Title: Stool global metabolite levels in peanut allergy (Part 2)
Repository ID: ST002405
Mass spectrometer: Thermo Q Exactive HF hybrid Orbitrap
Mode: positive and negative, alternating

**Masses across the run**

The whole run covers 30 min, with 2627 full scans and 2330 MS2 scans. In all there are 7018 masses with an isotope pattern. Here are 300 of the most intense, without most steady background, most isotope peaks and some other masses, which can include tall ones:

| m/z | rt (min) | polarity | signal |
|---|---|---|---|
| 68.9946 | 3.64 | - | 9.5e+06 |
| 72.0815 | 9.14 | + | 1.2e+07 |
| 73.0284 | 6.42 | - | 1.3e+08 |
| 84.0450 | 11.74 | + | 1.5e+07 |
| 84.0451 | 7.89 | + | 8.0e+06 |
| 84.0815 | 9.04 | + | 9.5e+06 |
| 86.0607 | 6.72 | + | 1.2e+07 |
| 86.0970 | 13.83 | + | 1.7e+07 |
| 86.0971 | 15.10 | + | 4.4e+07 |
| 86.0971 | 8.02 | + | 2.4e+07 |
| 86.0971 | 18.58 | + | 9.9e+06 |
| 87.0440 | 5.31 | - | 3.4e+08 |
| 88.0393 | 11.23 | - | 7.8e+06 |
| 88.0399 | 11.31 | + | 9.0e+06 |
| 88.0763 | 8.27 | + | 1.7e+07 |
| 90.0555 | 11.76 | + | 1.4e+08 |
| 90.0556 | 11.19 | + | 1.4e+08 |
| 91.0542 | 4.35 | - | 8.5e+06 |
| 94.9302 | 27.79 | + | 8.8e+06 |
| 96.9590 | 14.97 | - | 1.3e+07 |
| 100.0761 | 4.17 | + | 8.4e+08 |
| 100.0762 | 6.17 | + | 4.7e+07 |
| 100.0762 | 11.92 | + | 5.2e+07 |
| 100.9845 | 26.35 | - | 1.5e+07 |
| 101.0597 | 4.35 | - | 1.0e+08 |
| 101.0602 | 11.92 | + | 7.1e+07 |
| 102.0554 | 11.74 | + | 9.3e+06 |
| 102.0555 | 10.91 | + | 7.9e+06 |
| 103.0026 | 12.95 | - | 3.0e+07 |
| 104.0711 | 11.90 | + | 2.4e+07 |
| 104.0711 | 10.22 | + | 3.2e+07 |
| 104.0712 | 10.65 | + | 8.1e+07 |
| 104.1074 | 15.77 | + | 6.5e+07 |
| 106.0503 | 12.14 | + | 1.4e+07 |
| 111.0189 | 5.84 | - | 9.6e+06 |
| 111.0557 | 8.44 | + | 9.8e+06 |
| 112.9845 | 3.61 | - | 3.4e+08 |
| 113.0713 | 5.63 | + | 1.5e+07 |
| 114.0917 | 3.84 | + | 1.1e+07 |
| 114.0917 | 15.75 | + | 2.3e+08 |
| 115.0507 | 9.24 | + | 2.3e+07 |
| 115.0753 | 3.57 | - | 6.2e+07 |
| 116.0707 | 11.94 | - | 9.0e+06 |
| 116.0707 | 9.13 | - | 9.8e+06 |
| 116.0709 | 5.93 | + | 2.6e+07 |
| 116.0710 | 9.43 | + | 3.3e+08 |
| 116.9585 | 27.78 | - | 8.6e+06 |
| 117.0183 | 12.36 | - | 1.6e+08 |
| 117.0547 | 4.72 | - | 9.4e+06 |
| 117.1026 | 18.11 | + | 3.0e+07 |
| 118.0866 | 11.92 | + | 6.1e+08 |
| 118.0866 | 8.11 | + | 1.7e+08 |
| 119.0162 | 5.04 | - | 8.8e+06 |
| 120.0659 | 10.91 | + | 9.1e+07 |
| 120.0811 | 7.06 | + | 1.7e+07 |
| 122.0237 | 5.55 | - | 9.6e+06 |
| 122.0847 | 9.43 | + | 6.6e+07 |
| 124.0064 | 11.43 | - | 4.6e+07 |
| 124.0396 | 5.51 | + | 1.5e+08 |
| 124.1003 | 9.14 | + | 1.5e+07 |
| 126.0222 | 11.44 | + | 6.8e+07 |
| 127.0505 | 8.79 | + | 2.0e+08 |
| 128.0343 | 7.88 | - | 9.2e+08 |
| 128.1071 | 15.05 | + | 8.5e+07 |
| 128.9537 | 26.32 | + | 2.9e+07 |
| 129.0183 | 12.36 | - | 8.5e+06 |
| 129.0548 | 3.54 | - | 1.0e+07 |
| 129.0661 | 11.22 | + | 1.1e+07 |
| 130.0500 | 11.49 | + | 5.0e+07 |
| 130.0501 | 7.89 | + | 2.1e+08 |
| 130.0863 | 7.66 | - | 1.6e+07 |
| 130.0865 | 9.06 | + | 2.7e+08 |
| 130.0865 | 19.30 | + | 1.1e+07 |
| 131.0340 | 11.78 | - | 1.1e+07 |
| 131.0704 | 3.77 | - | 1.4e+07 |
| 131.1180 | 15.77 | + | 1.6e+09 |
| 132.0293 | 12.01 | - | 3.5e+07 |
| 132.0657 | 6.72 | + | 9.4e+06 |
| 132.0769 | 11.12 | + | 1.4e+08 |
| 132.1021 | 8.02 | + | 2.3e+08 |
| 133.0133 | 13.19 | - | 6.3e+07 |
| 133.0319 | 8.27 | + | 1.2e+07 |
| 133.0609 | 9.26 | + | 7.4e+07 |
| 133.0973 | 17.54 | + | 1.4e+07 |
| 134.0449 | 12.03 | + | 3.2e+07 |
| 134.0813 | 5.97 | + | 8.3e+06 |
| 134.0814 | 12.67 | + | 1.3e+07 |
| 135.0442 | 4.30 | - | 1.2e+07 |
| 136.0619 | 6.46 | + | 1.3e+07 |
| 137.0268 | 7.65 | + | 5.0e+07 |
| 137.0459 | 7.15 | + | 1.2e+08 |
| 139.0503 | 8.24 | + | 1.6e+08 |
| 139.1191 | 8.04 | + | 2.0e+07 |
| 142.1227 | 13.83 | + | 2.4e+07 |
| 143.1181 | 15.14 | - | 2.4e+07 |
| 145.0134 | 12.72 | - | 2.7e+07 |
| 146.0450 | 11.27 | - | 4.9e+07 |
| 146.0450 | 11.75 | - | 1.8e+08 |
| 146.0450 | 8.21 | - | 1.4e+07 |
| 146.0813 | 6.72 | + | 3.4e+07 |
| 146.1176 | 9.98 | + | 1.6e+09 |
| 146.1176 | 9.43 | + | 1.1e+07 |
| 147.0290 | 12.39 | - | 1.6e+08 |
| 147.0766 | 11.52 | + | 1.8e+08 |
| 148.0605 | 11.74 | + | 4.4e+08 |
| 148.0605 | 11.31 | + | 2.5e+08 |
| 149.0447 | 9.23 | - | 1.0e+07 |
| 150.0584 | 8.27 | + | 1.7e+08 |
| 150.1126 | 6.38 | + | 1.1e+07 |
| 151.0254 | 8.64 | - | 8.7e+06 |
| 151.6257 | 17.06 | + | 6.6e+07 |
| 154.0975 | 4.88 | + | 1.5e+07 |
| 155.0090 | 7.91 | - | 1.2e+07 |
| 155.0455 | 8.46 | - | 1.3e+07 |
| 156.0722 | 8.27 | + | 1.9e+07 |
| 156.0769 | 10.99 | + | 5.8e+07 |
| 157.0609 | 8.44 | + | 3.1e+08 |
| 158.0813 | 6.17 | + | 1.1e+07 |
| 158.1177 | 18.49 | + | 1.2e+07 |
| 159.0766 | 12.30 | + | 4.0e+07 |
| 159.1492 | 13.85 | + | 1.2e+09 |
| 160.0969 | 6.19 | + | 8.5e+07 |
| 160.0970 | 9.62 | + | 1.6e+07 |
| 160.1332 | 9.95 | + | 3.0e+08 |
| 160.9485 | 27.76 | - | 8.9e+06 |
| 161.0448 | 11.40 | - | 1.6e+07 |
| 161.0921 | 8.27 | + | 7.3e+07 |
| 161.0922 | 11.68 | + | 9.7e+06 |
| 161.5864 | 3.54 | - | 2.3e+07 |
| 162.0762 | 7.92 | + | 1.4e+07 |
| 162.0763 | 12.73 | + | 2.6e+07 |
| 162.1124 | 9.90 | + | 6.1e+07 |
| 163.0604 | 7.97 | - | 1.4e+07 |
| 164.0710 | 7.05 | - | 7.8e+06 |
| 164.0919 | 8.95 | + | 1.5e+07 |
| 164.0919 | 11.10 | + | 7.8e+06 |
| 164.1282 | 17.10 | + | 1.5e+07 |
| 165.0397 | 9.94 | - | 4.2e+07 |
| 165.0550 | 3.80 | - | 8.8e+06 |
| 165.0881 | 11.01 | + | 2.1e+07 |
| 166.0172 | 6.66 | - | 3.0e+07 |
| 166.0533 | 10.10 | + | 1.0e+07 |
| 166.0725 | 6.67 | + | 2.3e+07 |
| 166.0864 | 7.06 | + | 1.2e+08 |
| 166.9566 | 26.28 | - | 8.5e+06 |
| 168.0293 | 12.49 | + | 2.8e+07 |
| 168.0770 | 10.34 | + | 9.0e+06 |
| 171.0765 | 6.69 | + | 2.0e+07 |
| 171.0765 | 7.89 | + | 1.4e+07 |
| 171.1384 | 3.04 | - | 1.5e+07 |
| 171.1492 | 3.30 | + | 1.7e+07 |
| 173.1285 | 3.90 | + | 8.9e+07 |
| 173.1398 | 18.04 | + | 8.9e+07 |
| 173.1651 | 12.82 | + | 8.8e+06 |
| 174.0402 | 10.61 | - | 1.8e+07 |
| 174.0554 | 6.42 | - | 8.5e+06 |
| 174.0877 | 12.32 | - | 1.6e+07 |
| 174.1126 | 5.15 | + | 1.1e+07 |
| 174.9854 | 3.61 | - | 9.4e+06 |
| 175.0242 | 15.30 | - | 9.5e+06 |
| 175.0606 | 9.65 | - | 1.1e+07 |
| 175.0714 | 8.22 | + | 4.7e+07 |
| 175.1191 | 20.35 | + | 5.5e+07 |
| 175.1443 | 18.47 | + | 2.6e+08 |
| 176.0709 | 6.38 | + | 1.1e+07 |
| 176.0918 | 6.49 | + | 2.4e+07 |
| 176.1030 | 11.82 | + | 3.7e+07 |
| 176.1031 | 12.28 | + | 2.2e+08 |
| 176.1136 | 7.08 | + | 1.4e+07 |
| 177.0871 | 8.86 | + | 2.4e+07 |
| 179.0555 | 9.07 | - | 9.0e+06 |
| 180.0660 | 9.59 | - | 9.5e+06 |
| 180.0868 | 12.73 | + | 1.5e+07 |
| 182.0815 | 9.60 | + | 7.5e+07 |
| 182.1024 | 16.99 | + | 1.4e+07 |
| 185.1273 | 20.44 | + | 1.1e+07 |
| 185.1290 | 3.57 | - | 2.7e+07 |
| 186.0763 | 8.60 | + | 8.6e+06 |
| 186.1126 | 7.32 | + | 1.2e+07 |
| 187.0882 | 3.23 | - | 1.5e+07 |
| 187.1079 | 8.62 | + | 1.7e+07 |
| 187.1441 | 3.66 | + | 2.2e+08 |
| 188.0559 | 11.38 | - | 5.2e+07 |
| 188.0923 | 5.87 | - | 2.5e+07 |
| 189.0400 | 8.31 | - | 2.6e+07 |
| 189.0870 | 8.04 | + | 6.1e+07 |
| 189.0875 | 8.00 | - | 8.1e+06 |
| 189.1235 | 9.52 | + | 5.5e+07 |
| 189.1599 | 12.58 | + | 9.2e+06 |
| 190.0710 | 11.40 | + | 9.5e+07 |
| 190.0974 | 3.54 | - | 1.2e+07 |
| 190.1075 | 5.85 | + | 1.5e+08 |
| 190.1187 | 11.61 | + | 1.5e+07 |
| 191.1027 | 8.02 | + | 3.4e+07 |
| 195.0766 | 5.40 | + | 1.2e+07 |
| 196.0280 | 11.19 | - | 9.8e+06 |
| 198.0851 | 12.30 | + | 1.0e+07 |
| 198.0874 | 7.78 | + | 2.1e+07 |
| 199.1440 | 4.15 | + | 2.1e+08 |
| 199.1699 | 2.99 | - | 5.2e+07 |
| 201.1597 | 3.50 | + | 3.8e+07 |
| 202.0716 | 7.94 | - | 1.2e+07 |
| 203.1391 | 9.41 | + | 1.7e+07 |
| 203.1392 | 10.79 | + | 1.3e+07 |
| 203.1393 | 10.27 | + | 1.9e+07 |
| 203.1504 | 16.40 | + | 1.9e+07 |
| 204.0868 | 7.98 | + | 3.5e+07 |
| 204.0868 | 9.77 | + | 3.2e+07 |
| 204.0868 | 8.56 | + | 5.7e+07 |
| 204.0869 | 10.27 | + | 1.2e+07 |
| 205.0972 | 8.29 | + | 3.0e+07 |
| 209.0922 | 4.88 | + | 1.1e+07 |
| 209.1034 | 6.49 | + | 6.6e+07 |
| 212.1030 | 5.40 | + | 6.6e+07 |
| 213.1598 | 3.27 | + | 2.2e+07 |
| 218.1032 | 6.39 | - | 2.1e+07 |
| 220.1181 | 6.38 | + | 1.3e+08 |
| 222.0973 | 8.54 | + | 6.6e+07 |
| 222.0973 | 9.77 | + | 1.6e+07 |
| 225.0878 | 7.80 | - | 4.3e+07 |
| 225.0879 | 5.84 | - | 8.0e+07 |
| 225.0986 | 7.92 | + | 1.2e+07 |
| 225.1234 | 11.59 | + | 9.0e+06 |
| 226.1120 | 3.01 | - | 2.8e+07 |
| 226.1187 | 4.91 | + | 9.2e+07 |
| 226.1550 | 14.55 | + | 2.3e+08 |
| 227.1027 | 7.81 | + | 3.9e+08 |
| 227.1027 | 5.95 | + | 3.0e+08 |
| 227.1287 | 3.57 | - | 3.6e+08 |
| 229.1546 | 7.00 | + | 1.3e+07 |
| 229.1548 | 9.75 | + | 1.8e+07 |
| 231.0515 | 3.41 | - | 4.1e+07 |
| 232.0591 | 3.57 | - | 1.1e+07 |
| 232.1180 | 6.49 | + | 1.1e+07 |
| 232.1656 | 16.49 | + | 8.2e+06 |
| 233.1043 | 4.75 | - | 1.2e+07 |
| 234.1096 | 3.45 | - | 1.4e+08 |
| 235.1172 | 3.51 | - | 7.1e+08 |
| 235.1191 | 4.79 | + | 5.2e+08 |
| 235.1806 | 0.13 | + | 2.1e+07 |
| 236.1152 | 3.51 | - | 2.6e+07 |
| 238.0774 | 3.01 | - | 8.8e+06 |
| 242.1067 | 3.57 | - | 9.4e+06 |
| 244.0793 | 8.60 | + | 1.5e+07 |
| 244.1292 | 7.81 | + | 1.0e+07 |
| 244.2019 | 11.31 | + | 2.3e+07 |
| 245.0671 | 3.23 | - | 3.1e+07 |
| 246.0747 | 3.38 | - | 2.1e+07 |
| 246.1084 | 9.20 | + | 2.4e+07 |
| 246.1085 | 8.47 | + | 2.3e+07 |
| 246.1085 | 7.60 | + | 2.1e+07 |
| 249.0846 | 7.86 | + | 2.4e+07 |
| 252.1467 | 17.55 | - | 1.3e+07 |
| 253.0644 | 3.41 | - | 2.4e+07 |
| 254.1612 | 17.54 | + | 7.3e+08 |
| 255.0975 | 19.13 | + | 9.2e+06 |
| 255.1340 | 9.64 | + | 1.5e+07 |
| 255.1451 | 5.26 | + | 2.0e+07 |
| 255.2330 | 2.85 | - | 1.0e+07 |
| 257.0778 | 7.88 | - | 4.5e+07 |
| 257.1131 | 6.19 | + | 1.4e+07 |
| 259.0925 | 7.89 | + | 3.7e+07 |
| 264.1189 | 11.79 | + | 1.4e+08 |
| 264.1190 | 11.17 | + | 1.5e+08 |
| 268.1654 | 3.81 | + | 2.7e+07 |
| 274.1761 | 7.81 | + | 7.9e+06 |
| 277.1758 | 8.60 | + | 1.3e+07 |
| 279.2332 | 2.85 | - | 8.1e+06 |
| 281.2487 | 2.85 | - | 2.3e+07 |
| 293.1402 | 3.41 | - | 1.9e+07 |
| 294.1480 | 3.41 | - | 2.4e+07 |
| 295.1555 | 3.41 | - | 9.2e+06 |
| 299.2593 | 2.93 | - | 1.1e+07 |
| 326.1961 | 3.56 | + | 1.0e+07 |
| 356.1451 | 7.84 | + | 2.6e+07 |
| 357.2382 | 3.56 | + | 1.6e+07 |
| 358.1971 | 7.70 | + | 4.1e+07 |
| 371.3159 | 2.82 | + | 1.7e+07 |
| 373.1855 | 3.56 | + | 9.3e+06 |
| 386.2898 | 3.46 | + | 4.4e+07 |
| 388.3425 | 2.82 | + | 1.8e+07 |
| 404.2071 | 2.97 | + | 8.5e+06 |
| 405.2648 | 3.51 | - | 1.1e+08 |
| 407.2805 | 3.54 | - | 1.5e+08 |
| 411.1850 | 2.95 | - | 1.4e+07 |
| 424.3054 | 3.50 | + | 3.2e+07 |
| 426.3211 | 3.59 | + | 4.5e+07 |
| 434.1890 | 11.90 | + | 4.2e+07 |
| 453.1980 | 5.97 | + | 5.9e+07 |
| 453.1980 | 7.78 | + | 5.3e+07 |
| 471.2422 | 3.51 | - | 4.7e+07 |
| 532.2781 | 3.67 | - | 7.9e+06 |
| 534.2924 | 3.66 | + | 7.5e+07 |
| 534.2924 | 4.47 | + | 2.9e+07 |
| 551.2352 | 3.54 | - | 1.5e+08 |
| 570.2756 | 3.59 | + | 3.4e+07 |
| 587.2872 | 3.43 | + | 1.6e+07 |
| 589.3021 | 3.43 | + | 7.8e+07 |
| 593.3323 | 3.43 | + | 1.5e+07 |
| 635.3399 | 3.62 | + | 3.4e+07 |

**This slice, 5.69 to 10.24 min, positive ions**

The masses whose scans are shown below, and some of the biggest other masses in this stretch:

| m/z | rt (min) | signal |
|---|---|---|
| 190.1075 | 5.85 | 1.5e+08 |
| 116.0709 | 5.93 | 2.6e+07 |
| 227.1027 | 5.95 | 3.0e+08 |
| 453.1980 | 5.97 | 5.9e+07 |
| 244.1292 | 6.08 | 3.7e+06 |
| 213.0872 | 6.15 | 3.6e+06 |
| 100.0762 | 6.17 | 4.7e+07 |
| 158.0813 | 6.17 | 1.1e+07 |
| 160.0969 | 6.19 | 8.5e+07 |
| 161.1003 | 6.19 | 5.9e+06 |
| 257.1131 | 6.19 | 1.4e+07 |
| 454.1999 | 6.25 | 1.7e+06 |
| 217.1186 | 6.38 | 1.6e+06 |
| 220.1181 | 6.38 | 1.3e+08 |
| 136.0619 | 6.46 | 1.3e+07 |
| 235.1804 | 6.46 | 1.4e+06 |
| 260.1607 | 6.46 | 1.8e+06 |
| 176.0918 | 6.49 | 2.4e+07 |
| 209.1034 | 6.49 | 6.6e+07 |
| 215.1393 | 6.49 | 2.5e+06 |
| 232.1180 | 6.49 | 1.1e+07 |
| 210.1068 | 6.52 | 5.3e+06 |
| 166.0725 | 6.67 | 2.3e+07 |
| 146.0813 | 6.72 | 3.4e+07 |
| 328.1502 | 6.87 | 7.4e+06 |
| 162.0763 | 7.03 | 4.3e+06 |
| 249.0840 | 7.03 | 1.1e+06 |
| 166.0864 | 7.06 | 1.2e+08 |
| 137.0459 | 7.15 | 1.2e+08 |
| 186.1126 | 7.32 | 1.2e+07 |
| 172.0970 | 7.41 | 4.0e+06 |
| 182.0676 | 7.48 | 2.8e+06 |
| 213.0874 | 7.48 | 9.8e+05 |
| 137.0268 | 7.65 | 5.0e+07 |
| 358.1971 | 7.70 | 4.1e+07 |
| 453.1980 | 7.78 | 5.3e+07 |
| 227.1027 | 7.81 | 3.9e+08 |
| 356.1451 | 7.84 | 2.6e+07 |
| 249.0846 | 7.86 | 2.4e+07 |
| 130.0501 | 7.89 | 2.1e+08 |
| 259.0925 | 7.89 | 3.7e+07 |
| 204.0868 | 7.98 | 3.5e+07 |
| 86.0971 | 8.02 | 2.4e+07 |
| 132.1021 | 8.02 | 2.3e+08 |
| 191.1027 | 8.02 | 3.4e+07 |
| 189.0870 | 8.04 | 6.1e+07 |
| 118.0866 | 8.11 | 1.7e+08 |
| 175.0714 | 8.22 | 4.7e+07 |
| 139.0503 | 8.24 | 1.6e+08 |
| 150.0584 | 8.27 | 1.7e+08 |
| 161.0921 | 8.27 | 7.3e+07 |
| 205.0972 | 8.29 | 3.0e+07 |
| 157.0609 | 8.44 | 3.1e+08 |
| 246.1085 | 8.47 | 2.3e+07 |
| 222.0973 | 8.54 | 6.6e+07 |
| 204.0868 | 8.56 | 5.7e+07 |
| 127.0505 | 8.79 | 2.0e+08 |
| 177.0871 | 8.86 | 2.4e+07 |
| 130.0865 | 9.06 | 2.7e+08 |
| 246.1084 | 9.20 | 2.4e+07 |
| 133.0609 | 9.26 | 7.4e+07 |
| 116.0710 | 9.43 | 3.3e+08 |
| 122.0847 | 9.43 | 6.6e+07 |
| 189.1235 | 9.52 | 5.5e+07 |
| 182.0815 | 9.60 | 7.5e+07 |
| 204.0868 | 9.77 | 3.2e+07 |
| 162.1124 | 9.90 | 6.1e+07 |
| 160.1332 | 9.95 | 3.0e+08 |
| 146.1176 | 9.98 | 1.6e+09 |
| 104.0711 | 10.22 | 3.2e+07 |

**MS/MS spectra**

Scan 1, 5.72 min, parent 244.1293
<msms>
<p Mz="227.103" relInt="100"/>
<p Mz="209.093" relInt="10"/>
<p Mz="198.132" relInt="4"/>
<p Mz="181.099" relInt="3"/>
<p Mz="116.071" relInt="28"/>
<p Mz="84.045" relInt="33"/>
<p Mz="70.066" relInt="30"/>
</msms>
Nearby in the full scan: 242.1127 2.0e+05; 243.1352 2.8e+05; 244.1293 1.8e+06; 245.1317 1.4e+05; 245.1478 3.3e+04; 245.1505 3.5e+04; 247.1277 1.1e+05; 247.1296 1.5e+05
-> Composition C10H18N3O4+; not identified further. Likely class: Carboxylic acids and derivatives.
Candidates, with the chance of each: 18% glutaminylproline, NC(=O)CCC(N)C(=O)N1CCCC1C(=O)O as [M+H]+ | 9% PyroGlu-Pro, O=C1CCC(C(=O)N2CCCC2C(=O)O)N1 as [M+NH4]+ | 73% none of these
Fragment ions: 227.103: C10H15N2O4+ loss of NH3 | 209.093: C10H13N2O3+ loss of H2O + NH3 | 116.071: C5H10NO2+ | 84.045: C4H6NO+ | 70.066: C4H8N+

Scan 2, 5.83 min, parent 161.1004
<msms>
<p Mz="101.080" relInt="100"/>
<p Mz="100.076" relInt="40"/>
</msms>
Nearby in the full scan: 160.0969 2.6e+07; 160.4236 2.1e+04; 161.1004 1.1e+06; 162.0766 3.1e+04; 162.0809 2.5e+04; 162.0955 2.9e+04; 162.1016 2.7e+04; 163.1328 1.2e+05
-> Composition C7H14NO3+; not identified further. The selected precursor is its M+1 isotope peak.

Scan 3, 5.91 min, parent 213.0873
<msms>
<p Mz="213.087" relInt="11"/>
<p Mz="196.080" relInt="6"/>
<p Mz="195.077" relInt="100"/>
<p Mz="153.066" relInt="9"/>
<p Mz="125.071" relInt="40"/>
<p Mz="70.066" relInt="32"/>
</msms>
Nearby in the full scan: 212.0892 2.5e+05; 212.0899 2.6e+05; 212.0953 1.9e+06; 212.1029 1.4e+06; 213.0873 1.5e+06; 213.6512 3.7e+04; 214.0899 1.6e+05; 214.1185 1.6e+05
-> Tentatively O=C(O)CC1NC(=O)C2CCCN2C1=O or a related isomer (C9H12N2O4, [M+H]+). Likely class: Carboxylic acids and derivatives.
Fragment ions: 213.087: precursor | 195.077: C9H11N2O3+ loss of H2O | 153.066: C7H9N2O2+ loss of C2H4O2 | 125.071: C6H9N2O+ loss of C3H4O3 | 70.066: C4H8N+

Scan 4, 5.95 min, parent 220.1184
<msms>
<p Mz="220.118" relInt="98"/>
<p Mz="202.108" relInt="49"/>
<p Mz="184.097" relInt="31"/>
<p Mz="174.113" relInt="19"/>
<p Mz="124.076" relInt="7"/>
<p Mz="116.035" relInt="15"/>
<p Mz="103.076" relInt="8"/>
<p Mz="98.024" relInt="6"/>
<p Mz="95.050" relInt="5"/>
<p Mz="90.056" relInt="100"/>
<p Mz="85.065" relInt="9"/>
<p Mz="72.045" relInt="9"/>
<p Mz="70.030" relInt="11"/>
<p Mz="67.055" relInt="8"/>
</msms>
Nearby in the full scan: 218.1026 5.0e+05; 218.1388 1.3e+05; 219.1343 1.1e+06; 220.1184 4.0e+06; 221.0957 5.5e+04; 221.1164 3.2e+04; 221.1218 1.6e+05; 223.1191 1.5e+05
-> [M+H]+ of pantothenic acid (C9H17NO5); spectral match. OC(C(=O)NCCC(=O)O)C(C)(C)CO.
Fragment ions: 220.118: precursor | 202.108: C9H16NO4+ loss of H2O | 184.097: C9H14NO3+ loss of 2 H2O | 174.113: C8H16NO3+ loss of CH2O2 | 124.076: C7H10NO+ | 116.035: C4H6NO3+ | 103.076: C5H11O2+ | 98.024: C4H4NO2+ | 95.050: C6H7O+ | 90.056: C3H8NO2+ | 85.065: C5H9O+ | 72.045: C3H6NO+ | 70.030: C3H4NO+ | 67.055: C5H7+

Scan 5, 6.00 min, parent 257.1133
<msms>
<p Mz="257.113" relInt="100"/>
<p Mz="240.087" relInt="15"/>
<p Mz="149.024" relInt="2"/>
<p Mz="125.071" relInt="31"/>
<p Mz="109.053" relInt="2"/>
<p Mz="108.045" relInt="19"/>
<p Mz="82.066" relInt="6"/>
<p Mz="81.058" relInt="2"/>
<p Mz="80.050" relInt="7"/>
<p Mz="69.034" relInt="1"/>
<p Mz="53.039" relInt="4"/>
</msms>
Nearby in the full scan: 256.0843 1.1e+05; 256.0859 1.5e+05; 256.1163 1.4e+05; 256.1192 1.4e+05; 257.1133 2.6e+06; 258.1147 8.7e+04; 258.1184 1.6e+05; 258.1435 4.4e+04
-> Likely formula C11H16N2O5 ([M+H]+, ion C11H17N2O5+).
Candidates for C11H16N2O5 [M+H]+, with the chance of each: 49% 1-(beta-Ribofuranosyl)-1,4-dihydronicotinamide, NC(=O)C1=CN(C2OC(CO)C(O)C2O)C=CC1 | 51% none of these
Fragment ions: 257.113: precursor | 240.087: C11H14NO5+ loss of NH3 | 149.024: C8H5O3+ | 125.071: C6H9N2O+ | 108.045: C6H6NO+ | 82.066: C5H8N+ | 80.050: C5H6N+ | 53.039: C4H5+

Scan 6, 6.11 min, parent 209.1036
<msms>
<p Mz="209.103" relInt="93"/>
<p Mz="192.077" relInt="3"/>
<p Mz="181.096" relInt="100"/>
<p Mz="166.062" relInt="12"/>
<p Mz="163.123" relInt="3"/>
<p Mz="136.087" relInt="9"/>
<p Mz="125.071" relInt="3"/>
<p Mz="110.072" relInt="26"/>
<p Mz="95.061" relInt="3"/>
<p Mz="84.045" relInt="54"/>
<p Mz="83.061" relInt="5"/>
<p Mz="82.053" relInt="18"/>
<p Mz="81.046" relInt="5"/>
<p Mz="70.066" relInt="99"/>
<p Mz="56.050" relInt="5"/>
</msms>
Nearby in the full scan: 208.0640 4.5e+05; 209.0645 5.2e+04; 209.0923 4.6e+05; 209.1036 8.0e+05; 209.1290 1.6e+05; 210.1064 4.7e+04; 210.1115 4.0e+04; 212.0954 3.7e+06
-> Best ion formula, uncertain: C9H13N4O2+. The call may need more than this one scan.
Fragment ions: 209.103: precursor | 166.062: C7H8N3O2+ loss of C2H5N | 136.087: C7H10N3+ loss of C2H3NO2 | 110.072: C5H8N3+ loss of C4H5NO2 | 84.045: C4H6NO+ | 83.061: C4H7N2+ | 81.046: C4H5N2+ | 70.066: C4H8N+ | 56.050: C3H6N+

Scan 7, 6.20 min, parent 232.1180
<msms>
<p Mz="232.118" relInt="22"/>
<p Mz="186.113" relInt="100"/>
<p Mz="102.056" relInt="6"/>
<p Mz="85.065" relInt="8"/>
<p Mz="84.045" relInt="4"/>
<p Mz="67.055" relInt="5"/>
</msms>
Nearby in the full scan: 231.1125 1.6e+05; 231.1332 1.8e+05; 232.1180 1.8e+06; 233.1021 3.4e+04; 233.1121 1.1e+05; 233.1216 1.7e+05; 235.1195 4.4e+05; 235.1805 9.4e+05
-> Likely formula C10H17NO5 ([M+H]+, ion C10H18NO5+). Likely class: Carboxylic acids and derivatives.
Fragment ions: 232.118: precursor | 186.113: C9H16NO3+ loss of CH2O2 | 102.056: C4H8NO2+ | 85.065: C5H9O+ | 84.045: C4H6NO+ | 67.055: C5H7+

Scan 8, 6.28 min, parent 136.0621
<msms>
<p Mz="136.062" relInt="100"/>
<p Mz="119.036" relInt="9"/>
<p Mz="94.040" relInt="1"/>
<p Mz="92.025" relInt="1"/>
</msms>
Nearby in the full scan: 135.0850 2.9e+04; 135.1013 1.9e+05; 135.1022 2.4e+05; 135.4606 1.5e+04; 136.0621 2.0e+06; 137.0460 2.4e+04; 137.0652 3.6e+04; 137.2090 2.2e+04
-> Composition C5H6N5+; not identified further.
Fragment ions: 136.062: precursor | 119.036: C5H3N4+ loss of NH3 | 94.040: C4H4N3+ loss of CH2N2 | 92.025: C4H2N3+ loss of CH4N2

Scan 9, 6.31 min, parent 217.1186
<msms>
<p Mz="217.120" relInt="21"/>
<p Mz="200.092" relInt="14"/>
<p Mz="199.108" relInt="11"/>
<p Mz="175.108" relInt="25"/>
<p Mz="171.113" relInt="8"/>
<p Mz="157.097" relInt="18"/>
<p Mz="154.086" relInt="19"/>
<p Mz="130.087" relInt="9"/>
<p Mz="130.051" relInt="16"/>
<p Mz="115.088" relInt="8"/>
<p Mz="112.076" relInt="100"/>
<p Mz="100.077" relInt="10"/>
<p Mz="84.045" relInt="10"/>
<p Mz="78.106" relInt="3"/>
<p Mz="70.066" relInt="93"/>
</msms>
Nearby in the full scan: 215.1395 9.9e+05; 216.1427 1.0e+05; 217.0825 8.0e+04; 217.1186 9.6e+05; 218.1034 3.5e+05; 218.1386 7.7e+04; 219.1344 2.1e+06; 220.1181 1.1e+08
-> Composition C9H17N2O4+; not identified further. Likely class: Carboxylic acids and derivatives.
Fragment ions: 217.120: precursor | 200.092: C9H14NO4+ loss of NH3 | 199.108: C9H15N2O3+ loss of H2O | 175.108: C7H15N2O3+ loss of C2H2O | 171.113: C8H15N2O2+ loss of CH2O2 | 157.097: C7H13N2O2+ loss of C2H4O2 | 154.086: C8H12NO2+ loss of CH5NO2 | 130.087: C6H12NO2+ loss of C3H5NO2 | 130.051: C5H8NO3+ loss of C4H9NO | 115.088: C5H11N2O+ | 112.076: C6H10NO+ | 100.077: C5H10NO+ | 84.045: C4H6NO+ | 70.066: C4H8N+

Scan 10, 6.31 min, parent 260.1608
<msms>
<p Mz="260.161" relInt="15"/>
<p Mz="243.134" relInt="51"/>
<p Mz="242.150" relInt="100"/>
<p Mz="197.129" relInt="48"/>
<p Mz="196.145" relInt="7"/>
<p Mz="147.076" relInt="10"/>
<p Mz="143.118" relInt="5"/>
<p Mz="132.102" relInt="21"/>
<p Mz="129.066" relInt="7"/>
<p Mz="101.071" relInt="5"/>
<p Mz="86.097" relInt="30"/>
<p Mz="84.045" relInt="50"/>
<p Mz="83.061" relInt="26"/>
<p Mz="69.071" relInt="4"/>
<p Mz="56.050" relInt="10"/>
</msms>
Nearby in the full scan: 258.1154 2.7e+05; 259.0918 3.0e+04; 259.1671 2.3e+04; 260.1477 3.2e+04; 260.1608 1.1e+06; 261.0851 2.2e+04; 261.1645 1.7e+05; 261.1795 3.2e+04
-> Likely formula C11H21N3O4 ([M+H]+, ion C11H22N3O4+).
Candidates for C11H21N3O4 [M+H]+, with the chance of each: 10% Gln-Ile, CCC(C)C(NC(=O)C(N)CCC(N)=O)C(=O)O | 6% Gln-Leu, CC(C)CC(NC(=O)C(N)CCC(N)=O)C(=O)O | 84% none of these
Fragment ions: 260.161: precursor | 243.134: C11H19N2O4+ loss of NH3 | 242.150: C11H20N3O3+ loss of H2O | 197.129: C10H17N2O2+ loss of CH5NO2 | 196.145: C10H18N3O+ loss of CH2O2 + H2O | 147.076: C5H11N2O3+ | 143.118: C7H15N2O+ | 132.102: C6H14NO2+ | 129.066: C5H9N2O2+ | 101.071: C4H9N2O+ | 86.097: C5H12N+ | 84.045: C4H6NO+ | 83.061: C4H7N2+ | 69.071: C5H9+ | 56.050: C3H6N+

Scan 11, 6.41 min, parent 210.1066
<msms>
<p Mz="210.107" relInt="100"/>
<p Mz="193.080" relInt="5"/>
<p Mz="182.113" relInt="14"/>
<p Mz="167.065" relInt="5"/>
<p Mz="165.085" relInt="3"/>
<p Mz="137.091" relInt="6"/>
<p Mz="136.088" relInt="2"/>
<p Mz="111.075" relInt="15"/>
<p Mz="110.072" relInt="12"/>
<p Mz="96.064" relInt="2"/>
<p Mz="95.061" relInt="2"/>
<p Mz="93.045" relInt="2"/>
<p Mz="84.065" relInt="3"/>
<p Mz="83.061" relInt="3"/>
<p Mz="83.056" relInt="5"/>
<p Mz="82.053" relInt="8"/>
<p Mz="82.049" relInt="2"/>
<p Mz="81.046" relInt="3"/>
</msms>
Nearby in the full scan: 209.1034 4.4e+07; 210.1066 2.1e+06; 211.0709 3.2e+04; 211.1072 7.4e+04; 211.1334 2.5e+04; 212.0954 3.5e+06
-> Mass differences fit NH3 to 193.080, CH3NO to 165.085. By mass alone: 95.061 C5H7N2+, 93.045 C5H5N2+, 83.061 C4H7N2+, 81.046 C4H5N2+.

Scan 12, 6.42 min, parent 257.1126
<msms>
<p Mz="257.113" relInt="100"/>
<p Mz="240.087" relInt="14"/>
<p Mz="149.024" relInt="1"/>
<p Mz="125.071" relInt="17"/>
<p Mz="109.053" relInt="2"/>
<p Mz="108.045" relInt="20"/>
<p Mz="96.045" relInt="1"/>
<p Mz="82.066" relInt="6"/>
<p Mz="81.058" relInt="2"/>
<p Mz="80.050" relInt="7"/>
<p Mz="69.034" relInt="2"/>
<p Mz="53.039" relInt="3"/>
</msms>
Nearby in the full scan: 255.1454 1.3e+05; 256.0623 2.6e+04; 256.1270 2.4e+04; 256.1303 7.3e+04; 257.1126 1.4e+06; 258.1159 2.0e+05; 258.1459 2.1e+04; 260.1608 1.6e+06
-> Likely formula C11H16N2O5 ([M+H]+, ion C11H17N2O5+).
Candidates for C11H16N2O5 [M+H]+, with the chance of each: 49% 1-(beta-Ribofuranosyl)-1,4-dihydronicotinamide, NC(=O)C1=CN(C2OC(CO)C(O)C2O)C=CC1 | 51% none of these
Fragment ions: 257.113: precursor | 240.087: C11H14NO5+ loss of NH3 | 149.024: C8H5O3+ | 125.071: C6H9N2O+ | 108.045: C6H6NO+ | 96.045: C5H6NO+ | 82.066: C5H8N+ | 80.050: C5H6N+ | 69.034: C4H5O+ | 53.039: C4H5+

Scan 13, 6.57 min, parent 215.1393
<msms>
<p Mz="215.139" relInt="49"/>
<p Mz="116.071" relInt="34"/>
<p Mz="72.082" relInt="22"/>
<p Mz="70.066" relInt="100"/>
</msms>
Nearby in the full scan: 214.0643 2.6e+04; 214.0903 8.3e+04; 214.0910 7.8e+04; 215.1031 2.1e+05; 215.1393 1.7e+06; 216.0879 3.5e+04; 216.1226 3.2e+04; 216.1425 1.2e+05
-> Level 3: C10H18N2O3 | [M+H]+ | H-Pro-Val-OH or isomer | CC(C)C(NC(=O)C1CCCN1)C(=O)O.
Fragment ions: 215.139: precursor | 116.071: C5H10NO2+ loss of C5H9NO | 72.082: C4H10N+ | 70.066: C4H8N+

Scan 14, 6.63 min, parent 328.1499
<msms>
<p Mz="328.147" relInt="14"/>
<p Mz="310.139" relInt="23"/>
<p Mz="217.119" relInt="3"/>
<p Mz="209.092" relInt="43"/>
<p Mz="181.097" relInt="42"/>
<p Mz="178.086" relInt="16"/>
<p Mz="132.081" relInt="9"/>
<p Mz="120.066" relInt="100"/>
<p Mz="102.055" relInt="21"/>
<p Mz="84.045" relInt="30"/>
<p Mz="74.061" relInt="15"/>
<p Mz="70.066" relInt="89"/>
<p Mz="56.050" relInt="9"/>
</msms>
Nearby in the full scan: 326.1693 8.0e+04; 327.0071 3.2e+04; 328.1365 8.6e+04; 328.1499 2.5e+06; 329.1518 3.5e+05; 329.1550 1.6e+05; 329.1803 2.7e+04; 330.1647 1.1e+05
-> Likely formula C14H21N3O6 ([M+H]+, ion C14H22N3O6+).
Fragment ions: 310.139: C14H20N3O5+ loss of H2O | 209.092: C10H13N2O3+ | 181.097: C9H13N2O2+ | 178.086: C10H12NO2+ | 132.081: C9H10N+ | 120.066: C4H10NO3+ | 102.055: C4H8NO2+ | 84.045: C4H6NO+ | 74.061: C3H8NO+ | 70.066: C4H8N+ | 56.050: C3H6N+

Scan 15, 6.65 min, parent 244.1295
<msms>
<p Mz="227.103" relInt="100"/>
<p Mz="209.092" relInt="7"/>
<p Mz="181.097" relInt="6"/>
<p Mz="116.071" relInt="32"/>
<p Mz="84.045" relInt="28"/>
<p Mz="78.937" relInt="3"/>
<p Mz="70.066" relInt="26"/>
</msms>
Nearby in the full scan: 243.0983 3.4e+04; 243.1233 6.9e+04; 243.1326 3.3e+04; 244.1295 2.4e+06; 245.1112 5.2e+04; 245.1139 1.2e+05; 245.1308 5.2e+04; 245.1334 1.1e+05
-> Composition C10H18N3O4+; not identified further. Likely class: Carboxylic acids and derivatives.
Candidates, with the chance of each: 18% glutaminylproline, NC(=O)CCC(N)C(=O)N1CCCC1C(=O)O as [M+H]+ | 9% PyroGlu-Pro, O=C1CCC(C(=O)N2CCCC2C(=O)O)N1 as [M+NH4]+ | 73% none of these
Fragment ions: 227.103: C10H15N2O4+ loss of NH3 | 209.092: C10H13N2O3+ loss of H2O + NH3 | 181.097: C9H13N2O2+ loss of CH5NO2 | 116.071: C5H10NO2+ | 84.045: C4H6NO+ | 70.066: C4H8N+

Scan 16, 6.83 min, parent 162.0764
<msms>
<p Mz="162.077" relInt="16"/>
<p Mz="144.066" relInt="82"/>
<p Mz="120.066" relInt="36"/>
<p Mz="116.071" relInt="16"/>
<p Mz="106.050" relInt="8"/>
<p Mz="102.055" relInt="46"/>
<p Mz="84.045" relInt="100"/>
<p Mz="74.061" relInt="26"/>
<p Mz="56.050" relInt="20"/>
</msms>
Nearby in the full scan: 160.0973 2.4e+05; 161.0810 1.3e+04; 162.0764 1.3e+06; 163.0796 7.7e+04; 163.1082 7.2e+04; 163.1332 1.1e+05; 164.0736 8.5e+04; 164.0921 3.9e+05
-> Likely formula C6H11NO4 ([M+H]+, ion C6H12NO4+). Likely class: Carboxylic acids and derivatives.
Candidates for C6H11NO4 [M+H]+, with the chance of each: 33% N-acetyl-threonine, CC(=O)NC(C(=O)O)C(C)O | 67% none of these
Fragment ions: 162.077: precursor | 144.066: C6H10NO3+ loss of H2O | 120.066: C4H10NO3+ loss of C2H2O | 116.071: C5H10NO2+ loss of CH2O2 | 106.050: C3H8NO3+ loss of C3H4O | 102.055: C4H8NO2+ loss of C2H4O2 | 84.045: C4H6NO+ loss of C2H6O3 | 74.061: C3H8NO+ loss of C3H4O3 | 56.050: C3H6N+

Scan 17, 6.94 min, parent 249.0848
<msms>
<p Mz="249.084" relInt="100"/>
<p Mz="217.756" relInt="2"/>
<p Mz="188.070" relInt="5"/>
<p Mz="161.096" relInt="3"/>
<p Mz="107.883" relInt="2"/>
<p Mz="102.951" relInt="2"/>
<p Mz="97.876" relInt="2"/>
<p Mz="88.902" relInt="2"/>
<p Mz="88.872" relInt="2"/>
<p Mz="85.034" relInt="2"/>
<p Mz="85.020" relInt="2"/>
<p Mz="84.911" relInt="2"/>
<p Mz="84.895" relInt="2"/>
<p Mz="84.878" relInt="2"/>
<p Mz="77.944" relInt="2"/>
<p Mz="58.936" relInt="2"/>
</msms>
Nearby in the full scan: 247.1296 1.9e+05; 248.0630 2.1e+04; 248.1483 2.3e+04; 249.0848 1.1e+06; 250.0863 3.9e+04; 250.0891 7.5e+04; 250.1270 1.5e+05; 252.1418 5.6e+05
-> Composition C10H14N2NaO4+; not identified further. This ion alone may not settle the call.

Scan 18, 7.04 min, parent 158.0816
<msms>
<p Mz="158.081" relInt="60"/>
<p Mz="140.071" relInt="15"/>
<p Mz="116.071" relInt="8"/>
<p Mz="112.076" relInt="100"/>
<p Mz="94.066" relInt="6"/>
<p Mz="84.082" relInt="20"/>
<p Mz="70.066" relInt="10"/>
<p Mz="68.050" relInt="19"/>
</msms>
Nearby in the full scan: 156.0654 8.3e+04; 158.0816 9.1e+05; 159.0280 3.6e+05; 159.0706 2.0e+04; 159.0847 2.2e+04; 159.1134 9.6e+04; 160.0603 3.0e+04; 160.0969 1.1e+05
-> Composition C7H12NO3+; not identified further.
Fragment ions: 158.081: precursor | 140.071: C7H10NO2+ loss of H2O | 116.071: C5H10NO2+ loss of C2H2O | 112.076: C6H10NO+ loss of CH2O2 | 94.066: C6H8N+ loss of CH2O2 + H2O | 84.082: C5H10N+ loss of C2H2O3 | 70.066: C4H8N+ loss of C3H4O3 | 68.050: C4H6N+ loss of C3H6O3

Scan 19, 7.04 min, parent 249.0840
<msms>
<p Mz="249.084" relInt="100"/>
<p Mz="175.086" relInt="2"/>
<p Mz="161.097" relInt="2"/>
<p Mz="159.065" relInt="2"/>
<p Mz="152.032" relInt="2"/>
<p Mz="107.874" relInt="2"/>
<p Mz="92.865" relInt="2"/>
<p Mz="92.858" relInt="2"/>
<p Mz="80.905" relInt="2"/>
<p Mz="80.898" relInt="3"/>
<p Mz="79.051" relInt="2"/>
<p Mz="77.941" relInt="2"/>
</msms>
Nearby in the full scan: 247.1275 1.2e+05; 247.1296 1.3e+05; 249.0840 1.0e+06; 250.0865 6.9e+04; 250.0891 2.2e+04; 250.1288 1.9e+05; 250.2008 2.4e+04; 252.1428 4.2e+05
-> Best ion formula, uncertain: C10H14N2NaO4+. This ion alone may not settle the call.

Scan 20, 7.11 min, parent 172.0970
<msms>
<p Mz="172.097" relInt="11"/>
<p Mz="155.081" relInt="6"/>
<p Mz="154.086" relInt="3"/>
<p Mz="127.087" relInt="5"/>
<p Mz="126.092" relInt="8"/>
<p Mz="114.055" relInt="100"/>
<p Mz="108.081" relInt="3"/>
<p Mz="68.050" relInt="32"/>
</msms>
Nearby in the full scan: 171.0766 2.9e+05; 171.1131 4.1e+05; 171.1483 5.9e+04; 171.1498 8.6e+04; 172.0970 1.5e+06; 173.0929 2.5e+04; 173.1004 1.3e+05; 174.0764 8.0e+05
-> Likely formula C8H13NO3 ([M+H]+, ion C8H14NO3+). Likely class: Carboxylic acids and derivatives.
Candidates for C8H13NO3 [M+H]+, with the chance of each: 15% CC(=O)CC1CCC(C(=O)O)N1 (in silico) | 85% none of these
Fragment ions: 172.097: precursor | 126.092: C7H12NO+ loss of CH2O2 | 114.055: C5H8NO2+ loss of C3H6O | 68.050: C4H6N+

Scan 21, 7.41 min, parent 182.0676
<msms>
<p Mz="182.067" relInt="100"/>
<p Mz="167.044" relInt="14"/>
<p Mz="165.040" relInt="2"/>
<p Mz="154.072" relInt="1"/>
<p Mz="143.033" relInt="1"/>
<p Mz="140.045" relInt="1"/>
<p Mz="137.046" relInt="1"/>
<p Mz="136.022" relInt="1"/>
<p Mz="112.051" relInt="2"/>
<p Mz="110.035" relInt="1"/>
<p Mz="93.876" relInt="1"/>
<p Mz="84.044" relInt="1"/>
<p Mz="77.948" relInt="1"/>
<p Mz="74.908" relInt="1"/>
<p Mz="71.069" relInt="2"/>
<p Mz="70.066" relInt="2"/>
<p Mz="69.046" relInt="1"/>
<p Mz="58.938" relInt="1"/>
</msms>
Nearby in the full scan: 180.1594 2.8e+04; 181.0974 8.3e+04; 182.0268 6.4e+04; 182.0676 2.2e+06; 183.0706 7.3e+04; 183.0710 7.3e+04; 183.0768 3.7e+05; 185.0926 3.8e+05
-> Likely formula C6H7N5O2 ([M+H]+, ion C6H8N5O2+).
Candidates for C6H7N5O2 [M+H]+, with the chance of each: 29% 2-imino-7-methyl-3H-purine-6,8-diol, Cn1c(=O)[nH]c2[nH]c(N)nc(=O)c21 | 9% Cn1c(=O)[nH]c2c(N)[nH]c(=O)nc21 | 7% 6-amino-3-methyl-7,9-dihydropurine-2,8-dione, Cn1c(=O)nc(N)c2[nH]c(=O)[nH]c21 | 55% none of these
Fragment ions: 182.067: precursor | 167.044: C5H5N5O2+• | 165.040: C6H5N4O2+ loss of NH3 | 154.072: C5H8N5O+ loss of CO | 140.045: C5H6N3O2+ loss of CH2N2 | 137.046: C5H5N4O+ loss of CH3NO | 112.051: C4H6N3O+ loss of C2H2N2O | 110.035: C4H4N3O+ loss of C2H4N2O | 84.044: C4H6NO+ loss of C2H2N4O | 70.066: C4H8N+ | 69.046: C3H5N2+

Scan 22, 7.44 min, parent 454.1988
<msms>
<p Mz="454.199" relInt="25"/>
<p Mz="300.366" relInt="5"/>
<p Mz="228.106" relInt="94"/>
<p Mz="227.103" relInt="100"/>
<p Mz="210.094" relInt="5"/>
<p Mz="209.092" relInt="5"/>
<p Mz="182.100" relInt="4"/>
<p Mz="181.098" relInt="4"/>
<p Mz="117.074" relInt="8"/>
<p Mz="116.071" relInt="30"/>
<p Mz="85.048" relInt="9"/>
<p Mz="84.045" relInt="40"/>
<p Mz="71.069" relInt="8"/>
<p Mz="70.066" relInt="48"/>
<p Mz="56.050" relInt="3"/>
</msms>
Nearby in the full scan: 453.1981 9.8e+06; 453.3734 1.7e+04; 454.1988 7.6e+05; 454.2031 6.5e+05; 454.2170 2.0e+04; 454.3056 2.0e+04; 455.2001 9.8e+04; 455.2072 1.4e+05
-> By mass alone: 116.071 C5H10NO2+, 84.045 C4H6NO+, 70.066 C4H8N+.

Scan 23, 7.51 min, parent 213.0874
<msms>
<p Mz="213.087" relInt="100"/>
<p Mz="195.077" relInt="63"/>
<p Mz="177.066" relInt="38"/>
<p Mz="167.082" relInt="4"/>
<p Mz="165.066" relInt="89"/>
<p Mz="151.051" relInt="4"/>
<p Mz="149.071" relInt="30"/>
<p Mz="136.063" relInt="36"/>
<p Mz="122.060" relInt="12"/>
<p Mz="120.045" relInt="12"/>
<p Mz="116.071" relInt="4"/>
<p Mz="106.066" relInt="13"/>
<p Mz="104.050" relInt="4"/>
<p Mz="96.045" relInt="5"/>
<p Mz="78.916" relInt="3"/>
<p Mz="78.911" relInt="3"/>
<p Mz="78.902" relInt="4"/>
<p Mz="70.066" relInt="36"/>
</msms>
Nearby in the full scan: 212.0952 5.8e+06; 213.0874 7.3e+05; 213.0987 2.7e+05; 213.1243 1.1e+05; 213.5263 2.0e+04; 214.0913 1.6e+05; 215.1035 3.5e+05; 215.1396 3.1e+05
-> Likely formula C9H12N2O4 ([M+H]+, ion C9H13N2O4+).
Candidates for C9H12N2O4 [M+H]+, with the chance of each: 28% NC(CO)C(O)c1ccc([N+](=O)[O-])cc1 | 7% O=c1ncc(C2CC(O)C(CO)O2)c[nH]1 | 5% O=c1c(CC(O)O)nc(O)c2n1CCC2 | 4% O=c1nccc(C2CC(O)C(CO)O2)[nH]1 | 56% none of these
Fragment ions: 213.087: precursor | 195.077: C9H11N2O3+ loss of H2O | 177.066: C9H9N2O2+ loss of 2 H2O | 165.066: C8H9N2O2+ loss of CH4O2 | 151.051: C7H7N2O2+ loss of C2H6O2 | 149.071: C8H9N2O+ loss of CH2O2 + H2O | 136.063: C7H8N2O+• | 122.060: C7H8NO+ loss of C2H5NO3 | 120.045: C7H6NO+ loss of C2H7NO3 | 116.071: C5H10NO2+ loss of C4H3NO2 | 106.066: C7H8N+ | 104.050: C7H6N+ | 96.045: C5H6NO+ | 70.066: C4H8N+

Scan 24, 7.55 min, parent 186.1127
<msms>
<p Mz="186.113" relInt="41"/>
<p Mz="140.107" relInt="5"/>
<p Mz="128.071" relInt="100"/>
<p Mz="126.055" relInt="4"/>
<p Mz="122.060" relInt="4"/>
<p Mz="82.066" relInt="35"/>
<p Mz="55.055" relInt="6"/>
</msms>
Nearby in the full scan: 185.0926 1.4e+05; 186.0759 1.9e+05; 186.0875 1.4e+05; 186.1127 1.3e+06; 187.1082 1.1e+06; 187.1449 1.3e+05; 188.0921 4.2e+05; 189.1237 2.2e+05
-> Composition C9H16NO3+; not identified further. Likely class: Carboxylic acids and derivatives.
Fragment ions: 186.113: precursor | 140.107: C8H14NO+ loss of CH2O2 | 128.071: C6H10NO2+ loss of C3H6O | 126.055: C6H8NO2+ loss of C3H8O | 82.066: C5H8N+ | 55.055: C4H7+

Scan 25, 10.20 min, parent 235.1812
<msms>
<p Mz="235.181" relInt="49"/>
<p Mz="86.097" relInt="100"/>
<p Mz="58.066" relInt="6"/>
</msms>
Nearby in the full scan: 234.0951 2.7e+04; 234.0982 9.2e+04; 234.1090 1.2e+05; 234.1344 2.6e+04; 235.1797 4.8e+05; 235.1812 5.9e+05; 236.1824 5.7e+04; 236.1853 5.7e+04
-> Likely formula C14H22N2O ([M+H]+, ion C14H23N2O+).
Fragment ions: 235.181: precursor | 86.097: C5H12N+ | 58.066: C3H8N+

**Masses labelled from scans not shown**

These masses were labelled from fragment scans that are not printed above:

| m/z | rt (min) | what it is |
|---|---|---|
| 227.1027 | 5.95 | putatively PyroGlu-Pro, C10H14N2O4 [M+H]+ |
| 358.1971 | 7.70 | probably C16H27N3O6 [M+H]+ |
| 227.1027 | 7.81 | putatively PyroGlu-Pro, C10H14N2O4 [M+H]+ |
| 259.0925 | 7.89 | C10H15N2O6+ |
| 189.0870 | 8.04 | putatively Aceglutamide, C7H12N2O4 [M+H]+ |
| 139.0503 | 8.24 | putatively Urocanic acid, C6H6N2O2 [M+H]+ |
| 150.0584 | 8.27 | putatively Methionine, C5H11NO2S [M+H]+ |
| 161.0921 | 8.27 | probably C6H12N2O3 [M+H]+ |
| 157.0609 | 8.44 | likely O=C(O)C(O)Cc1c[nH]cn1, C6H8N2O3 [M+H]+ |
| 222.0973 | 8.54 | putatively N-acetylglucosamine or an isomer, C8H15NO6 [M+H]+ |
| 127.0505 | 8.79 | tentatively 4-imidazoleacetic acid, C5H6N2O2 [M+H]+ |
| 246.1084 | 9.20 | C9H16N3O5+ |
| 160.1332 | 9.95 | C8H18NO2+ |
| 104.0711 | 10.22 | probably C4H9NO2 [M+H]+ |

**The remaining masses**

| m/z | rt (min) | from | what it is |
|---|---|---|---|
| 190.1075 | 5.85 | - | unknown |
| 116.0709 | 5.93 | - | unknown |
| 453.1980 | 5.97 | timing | probably [2M+H]+ of the molecule that gives 227.1027 (putatively PyroGlu-Pro) |
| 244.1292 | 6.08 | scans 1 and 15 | C10H18N3O4+ |
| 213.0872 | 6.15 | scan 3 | tentatively O=C(O)CC1NC(=O)C2CCCN2C1=O or an isomer, C9H12N2O4 [M+H]+ |
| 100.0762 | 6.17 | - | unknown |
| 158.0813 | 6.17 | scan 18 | C7H12NO3+ |
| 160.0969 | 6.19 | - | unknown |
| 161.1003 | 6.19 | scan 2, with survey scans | probably an isotope peak of 160.0969 |
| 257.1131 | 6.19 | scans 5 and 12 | probably C11H16N2O5 [M+H]+ |
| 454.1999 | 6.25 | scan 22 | unknown |
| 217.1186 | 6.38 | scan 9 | C9H17N2O4+ |
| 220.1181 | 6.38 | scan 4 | putatively pantothenic acid, C9H17NO5 [M+H]+ |
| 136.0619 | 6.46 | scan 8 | C5H6N5+ |
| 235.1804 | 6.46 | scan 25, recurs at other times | probably C14H22N2O [M+H]+ (perhaps background, or a peak's tail) |
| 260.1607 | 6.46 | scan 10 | probably C11H21N3O4 [M+H]+ |
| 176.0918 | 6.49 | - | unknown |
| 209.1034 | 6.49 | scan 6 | tentatively C9H13N4O2+ |
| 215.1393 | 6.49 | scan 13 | tentatively H-Pro-Val-OH or an isomer, C10H18N2O3 [M+H]+ |
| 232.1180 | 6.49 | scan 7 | probably C10H17NO5 [M+H]+ |
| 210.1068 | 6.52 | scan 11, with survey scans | probably an isotope peak of 209.1034 |
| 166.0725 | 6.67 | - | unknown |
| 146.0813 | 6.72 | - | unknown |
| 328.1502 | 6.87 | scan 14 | probably C14H21N3O6 [M+H]+ |
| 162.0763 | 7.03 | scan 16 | probably C6H11NO4 [M+H]+ |
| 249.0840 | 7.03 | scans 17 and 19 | probably C10H14N2NaO4+ |
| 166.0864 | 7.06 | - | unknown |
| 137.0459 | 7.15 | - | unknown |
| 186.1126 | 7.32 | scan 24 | C9H16NO3+ |
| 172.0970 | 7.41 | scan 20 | probably C8H13NO3 [M+H]+ |
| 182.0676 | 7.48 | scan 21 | probably C6H7N5O2 [M+H]+ |
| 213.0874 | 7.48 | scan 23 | probably C9H12N2O4 [M+H]+ |
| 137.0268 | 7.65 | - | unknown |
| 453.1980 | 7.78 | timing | probably [2M+H]+ of the molecule that gives 227.1027 (putatively PyroGlu-Pro) |
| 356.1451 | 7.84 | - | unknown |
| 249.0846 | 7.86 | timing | probably [M+Na]+ of the molecule that gives 227.1027 (putatively PyroGlu-Pro) |
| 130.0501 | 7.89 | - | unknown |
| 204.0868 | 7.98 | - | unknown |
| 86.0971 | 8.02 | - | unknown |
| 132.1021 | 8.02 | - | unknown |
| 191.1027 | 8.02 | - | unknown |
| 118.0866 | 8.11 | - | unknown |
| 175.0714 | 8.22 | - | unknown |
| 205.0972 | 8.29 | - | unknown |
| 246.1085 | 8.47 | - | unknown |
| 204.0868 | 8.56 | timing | probably [M+H-H2O]+ of the molecule that gives 222.0973 (putatively N-acetylglucosamine or an isomer) |
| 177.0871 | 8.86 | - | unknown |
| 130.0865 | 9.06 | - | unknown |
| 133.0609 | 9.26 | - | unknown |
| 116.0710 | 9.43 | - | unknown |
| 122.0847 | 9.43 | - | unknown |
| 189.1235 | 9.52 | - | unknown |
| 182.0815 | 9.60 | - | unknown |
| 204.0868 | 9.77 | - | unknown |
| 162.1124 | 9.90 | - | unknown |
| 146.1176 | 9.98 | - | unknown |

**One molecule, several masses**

- At 5.95 min, 2 masses probably come from one molecule, putatively PyroGlu-Pro (C10H14N2O4): 227.1027 [M+H]+ and 453.1980 [2M+H]+.
- At 7.81 min, 3 masses probably come from one molecule, putatively PyroGlu-Pro (C10H14N2O4): 227.1027 [M+H]+, 249.0846 [M+Na]+ and 453.1980 [2M+H]+.
- At 8.54 min, 2 masses probably come from one molecule, putatively N-acetylglucosamine or an isomer (C8H15NO6): 222.0973 [M+H]+ and 204.0868 [M+H-H2O]+.